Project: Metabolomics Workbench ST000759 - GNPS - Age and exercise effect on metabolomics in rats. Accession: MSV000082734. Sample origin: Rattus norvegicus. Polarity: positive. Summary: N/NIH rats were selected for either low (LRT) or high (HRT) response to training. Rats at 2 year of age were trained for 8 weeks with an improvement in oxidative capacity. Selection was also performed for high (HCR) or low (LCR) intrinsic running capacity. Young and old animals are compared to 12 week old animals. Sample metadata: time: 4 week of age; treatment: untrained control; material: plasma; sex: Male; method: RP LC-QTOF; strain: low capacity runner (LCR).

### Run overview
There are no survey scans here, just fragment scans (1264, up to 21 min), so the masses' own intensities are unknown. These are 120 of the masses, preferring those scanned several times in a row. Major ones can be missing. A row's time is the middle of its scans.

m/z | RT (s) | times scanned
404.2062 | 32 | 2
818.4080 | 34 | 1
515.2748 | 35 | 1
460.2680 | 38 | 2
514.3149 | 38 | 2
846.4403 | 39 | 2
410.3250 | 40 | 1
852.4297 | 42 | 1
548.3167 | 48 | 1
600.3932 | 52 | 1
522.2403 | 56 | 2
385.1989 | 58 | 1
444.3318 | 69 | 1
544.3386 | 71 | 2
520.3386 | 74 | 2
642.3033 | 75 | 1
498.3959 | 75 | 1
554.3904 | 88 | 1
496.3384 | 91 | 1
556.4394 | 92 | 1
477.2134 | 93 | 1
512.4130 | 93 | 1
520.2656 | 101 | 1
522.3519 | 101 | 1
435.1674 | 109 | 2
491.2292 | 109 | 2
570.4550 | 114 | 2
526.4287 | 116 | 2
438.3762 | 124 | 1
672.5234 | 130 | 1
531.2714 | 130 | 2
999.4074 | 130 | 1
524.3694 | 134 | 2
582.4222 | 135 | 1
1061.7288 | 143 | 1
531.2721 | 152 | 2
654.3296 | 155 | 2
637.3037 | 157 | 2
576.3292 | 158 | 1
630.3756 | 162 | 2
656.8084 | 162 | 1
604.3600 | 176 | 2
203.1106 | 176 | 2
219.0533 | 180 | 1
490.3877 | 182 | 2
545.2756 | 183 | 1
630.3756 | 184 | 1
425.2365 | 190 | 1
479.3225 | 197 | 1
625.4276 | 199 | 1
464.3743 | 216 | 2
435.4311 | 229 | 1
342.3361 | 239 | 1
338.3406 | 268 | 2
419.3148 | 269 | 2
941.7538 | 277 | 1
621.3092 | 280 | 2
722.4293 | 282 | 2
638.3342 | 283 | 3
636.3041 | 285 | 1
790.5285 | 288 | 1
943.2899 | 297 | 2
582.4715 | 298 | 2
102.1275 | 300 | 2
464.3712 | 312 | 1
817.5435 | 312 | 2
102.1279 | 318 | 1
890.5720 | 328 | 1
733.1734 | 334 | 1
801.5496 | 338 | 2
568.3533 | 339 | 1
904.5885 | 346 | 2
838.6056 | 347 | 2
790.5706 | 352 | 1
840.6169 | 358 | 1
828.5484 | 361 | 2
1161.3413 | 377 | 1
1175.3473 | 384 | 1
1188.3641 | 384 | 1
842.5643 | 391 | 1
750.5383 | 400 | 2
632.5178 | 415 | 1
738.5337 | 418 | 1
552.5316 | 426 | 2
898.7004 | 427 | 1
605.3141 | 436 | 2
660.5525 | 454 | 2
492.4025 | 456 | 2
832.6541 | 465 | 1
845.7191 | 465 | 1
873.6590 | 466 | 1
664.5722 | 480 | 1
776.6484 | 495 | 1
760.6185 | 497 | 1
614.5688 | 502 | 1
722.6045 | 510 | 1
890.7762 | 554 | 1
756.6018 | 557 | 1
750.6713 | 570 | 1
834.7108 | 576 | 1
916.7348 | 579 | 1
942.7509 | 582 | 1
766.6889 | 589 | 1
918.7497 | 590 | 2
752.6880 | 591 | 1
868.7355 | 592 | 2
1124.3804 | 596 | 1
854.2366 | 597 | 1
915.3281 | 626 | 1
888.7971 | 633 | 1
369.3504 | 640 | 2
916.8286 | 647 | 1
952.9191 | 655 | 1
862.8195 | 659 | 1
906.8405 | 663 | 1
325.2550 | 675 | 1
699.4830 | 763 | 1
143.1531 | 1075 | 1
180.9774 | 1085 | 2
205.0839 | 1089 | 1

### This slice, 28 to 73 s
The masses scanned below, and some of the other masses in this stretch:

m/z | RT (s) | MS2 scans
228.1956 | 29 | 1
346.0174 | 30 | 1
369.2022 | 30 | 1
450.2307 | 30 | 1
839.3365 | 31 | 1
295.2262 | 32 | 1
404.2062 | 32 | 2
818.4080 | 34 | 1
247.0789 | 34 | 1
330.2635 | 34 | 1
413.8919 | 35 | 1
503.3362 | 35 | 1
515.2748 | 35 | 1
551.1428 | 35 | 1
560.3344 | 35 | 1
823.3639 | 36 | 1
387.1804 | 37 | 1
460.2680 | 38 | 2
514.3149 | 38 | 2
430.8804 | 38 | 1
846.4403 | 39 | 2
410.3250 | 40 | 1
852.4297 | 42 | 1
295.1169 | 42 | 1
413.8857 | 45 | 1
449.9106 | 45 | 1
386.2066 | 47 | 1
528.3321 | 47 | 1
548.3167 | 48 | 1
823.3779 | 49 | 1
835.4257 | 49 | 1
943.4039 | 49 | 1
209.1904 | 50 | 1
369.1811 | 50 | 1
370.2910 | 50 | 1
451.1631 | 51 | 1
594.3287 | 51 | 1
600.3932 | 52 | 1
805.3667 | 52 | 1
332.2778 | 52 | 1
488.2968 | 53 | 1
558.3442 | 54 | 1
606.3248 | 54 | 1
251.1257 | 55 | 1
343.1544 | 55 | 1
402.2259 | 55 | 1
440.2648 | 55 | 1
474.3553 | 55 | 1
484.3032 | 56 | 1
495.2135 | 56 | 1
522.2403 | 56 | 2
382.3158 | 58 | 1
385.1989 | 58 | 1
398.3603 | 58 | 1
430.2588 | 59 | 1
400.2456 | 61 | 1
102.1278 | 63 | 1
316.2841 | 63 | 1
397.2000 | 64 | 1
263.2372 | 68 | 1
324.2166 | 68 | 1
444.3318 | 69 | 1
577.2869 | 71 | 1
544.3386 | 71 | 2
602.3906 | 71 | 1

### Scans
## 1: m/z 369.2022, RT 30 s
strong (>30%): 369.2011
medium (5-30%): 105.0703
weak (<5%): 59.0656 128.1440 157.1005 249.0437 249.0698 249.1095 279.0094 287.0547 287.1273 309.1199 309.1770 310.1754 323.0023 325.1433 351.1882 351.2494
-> Best ion formula, uncertain: C21H30NaO4+.

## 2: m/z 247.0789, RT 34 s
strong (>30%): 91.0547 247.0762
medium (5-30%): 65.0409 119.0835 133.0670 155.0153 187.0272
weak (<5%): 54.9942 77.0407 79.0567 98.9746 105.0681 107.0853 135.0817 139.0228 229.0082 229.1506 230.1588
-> Fragments with one fitting formula: 107.0853 C8H11+, 91.0547 C7H7+. Often a marker: 91.0547 (benzyl or tropylium); isomers are possible. Ranked ion formulas (unconfirmed): C14H15O2S+, score 0.11.

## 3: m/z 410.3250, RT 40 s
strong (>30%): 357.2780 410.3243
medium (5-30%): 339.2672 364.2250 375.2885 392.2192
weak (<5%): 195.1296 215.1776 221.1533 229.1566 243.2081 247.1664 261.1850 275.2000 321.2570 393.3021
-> Mass differences fit H2O + NH3 to 375.2885. Best ion formula, uncertain: C24H44NO4+. This spectrum alone may not be enough to confirm it.

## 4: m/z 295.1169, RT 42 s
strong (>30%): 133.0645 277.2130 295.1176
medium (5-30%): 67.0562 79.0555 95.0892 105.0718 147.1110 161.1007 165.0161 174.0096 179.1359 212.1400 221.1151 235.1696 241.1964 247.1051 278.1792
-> Mass differences fit C6H10O5 to 133.0645. Best ion formula, uncertain: C15H19O6+.

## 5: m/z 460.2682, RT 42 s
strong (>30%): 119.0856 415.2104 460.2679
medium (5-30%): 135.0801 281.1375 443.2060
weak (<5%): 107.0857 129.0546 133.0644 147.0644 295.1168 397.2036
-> Mass differences fit C2H7N to 415.2104. Best ion formula, uncertain: C26H38NO6+.

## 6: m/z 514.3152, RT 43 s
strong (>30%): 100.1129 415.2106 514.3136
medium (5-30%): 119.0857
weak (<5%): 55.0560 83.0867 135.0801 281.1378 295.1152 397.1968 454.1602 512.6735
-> Fragments with one fitting formula: 119.0857 C9H11+, 100.1129 C6H14N+. Ranked ion formulas (unconfirmed): C30H44NO6+, score 0.54.

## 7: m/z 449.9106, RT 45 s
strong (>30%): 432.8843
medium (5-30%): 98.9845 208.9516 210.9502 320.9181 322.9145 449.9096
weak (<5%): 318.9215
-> Likely inorganic or metal-containing ion.

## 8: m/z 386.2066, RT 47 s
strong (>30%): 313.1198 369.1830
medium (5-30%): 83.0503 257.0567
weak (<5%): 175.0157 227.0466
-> Mass differences fit NH3 to 369.1830. Peaks explained: 369.1830 C19H30O5P+, 313.1198 C15H22O5P+. Best ion formula, uncertain: C19H33NO5P+.

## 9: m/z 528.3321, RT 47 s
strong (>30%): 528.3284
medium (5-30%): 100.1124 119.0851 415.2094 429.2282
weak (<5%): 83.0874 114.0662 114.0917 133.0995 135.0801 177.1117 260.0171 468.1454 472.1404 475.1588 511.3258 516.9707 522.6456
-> Fragments with one fitting formula: 119.0851 C9H11+, 100.1124 C6H14N+. Ranked ion formulas (unconfirmed): C31H46NO6+, score 0.14.

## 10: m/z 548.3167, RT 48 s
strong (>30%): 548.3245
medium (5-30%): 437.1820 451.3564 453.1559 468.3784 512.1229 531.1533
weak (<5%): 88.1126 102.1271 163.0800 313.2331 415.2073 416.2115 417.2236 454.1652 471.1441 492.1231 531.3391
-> Fragments with one fitting formula: 102.1271 C6H16N+, 88.1126 C5H14N+.

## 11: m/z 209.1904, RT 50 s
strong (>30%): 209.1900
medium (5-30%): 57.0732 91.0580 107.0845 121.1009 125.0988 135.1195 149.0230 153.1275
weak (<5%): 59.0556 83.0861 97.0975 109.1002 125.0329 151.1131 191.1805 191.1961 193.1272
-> Mass differences fit H2O to 191.1805, C4H8 to 153.1275. Ion formula C14H25O+; adduct and structure open. Another ion of the same compound would help confirm this.

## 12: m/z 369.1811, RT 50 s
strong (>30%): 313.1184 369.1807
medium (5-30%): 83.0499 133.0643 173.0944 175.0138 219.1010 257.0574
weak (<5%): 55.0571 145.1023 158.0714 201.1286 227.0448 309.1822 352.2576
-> Mass differences fit C4H8 to 313.1184. Fragment formulas: 313.1184 C17H17N2O4+, 257.0574 C13H9N2O4+, 133.0643 C9H9O+, 83.0499 C5H7O+. Best ion formula, uncertain: C21H25N2O4+.

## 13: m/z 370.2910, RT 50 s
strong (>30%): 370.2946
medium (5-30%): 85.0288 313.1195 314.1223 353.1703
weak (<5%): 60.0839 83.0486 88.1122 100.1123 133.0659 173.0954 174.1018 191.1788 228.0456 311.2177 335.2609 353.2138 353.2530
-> Mass differences fit C3H9N to 311.2177. Best ion formula, uncertain: C21H40NO4+. This spectrum alone may not be enough to confirm it.

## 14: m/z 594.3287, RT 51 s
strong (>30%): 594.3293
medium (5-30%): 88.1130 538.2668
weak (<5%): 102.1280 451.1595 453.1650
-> Mass differences fit C4H8 to 538.2668. Fragments with one fitting formula: 102.1280 C6H16N+, 88.1130 C5H14N+.

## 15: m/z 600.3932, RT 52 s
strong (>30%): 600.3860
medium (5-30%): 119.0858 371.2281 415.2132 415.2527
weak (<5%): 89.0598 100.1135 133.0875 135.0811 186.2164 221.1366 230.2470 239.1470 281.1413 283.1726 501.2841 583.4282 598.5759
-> Fragments with one fitting formula: 135.0811 C9H11O+, 119.0858 C9H11+, 89.0598 C4H9O2+.

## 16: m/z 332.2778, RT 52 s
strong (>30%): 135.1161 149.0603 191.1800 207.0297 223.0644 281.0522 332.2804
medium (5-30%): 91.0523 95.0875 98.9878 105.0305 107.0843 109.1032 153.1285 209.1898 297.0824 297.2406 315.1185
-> Likely siloxane background ion. A better scan would help confirm this.

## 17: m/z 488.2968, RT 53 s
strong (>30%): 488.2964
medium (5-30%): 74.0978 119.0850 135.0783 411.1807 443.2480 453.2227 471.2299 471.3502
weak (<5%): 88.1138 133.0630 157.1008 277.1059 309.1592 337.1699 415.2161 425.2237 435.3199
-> Best ion formula, uncertain: C26H43NNaO6+.

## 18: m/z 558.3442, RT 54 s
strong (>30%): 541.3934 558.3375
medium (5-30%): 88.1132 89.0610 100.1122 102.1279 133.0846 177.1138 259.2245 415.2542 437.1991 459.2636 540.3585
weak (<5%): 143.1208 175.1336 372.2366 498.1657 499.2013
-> Fragments with one fitting formula: 102.1279 C6H16N+, 100.1122 C6H14N+.

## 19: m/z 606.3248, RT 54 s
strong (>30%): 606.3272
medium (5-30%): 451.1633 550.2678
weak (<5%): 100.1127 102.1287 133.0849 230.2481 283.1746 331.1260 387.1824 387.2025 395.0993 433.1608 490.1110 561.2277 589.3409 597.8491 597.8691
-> Fragments with one fitting formula: 102.1287 C6H16N+, 100.1127 C6H14N+.

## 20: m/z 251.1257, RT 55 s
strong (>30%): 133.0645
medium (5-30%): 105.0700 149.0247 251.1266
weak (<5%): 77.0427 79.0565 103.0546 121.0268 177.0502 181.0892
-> Mass differences fit C6H10O4 to 105.0700.

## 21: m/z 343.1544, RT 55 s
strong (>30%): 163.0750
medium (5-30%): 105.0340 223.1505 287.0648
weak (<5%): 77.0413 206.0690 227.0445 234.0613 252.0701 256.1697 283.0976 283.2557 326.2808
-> Best ion formula, uncertain: C20H23O5+. Another ion of the same compound would help confirm this.

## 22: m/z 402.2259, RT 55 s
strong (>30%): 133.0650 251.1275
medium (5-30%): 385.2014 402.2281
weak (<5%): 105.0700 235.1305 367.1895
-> Mass differences fit NH3 to 385.2014. Best ion formula, uncertain: C23H32NO5+.

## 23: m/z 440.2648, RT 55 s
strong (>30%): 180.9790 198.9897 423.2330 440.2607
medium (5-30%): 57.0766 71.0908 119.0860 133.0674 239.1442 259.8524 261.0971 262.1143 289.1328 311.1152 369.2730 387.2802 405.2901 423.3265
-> Best ion formula, uncertain: C20H42NO7S+. A better scan would help confirm this.

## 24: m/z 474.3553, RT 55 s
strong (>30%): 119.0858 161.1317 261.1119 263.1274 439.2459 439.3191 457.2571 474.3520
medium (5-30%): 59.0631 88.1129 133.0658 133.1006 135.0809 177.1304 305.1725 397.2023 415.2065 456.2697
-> Mass differences fit H2O + NH3 to 439.3191. Best ion formula, uncertain: C29H48NO4+. A better scan would help confirm this.

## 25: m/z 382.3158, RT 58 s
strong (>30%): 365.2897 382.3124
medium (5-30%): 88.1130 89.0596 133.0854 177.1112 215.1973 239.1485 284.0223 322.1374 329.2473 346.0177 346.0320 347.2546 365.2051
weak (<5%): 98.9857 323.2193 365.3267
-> Mass differences fit NH3 to 365.2897. Fragments with one fitting formula: 89.0596 C4H9O2+, 88.1130 C5H14N+.

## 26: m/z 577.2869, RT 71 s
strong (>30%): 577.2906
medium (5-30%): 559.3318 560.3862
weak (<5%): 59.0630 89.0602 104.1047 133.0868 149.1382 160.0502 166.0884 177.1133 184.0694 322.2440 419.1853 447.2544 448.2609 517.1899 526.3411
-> Fragments with one fitting formula: 133.0868 C6H13O3+, 89.0602 C4H9O2+. Often a marker: 133.0868 (polyethylene glycol unit), 89.0602 (polyethylene glycol unit); isomers are possible.

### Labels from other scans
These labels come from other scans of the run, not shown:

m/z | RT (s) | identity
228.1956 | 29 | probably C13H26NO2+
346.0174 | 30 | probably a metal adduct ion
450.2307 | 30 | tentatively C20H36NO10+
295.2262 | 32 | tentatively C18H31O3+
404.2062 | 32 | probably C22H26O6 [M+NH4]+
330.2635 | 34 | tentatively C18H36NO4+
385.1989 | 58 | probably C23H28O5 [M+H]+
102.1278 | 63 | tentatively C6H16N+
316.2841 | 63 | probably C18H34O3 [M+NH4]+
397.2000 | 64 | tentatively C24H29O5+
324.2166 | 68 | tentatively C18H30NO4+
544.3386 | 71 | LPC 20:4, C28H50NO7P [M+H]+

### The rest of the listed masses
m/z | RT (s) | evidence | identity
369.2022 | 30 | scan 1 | tentatively C21H30NaO4+
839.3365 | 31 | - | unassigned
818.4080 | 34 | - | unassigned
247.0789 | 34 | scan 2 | unassigned
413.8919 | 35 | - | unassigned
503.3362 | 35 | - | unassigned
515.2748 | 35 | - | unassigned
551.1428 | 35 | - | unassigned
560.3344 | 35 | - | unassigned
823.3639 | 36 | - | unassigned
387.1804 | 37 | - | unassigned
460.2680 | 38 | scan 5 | tentatively C26H38NO6+
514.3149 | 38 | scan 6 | unassigned
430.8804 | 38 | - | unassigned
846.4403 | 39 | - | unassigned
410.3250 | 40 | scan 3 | tentatively C24H44NO4+
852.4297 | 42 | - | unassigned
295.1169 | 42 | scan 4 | tentatively C15H19O6+
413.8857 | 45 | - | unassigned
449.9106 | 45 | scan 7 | probably an inorganic or metal-containing ion
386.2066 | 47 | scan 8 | tentatively C19H33NO5P+
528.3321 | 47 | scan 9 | unassigned
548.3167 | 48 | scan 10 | unassigned
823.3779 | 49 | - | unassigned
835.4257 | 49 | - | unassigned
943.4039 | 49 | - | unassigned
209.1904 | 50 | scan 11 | probably C14H25O+
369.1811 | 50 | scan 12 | tentatively C21H25N2O4+
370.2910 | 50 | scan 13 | tentatively C21H40NO4+
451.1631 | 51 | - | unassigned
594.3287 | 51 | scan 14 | unassigned
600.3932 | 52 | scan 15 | unassigned
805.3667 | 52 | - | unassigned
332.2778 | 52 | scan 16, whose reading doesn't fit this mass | unassigned
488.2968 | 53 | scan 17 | tentatively C26H43NNaO6+
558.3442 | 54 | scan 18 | unassigned
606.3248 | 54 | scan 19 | unassigned
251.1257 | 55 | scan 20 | unassigned
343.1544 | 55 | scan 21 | tentatively C20H23O5+
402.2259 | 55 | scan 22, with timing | probably [M+NH4]+ of the molecule that gives 385.1989 (C23H28O5)
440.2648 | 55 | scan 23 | tentatively C20H42NO7S+
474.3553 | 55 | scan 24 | tentatively C29H48NO4+
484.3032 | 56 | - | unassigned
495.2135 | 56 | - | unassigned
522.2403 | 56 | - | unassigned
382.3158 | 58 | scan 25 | unassigned
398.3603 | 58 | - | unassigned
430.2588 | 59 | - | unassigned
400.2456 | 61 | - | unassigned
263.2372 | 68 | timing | probably [M+H-2H2O]+ of the molecule that gives 316.2841 (C18H34O3)
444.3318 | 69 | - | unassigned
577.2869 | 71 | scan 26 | unassigned
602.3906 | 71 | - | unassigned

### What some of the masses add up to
- At 58 s, 2 masses probably come from one molecule, C23H28O5: 385.1989 [M+H]+ and 402.2259 [M+NH4]+.
- At 63 s, 2 masses probably come from one molecule, C18H34O3: 316.2841 [M+NH4]+ and 263.2372 [M+H-2H2O]+.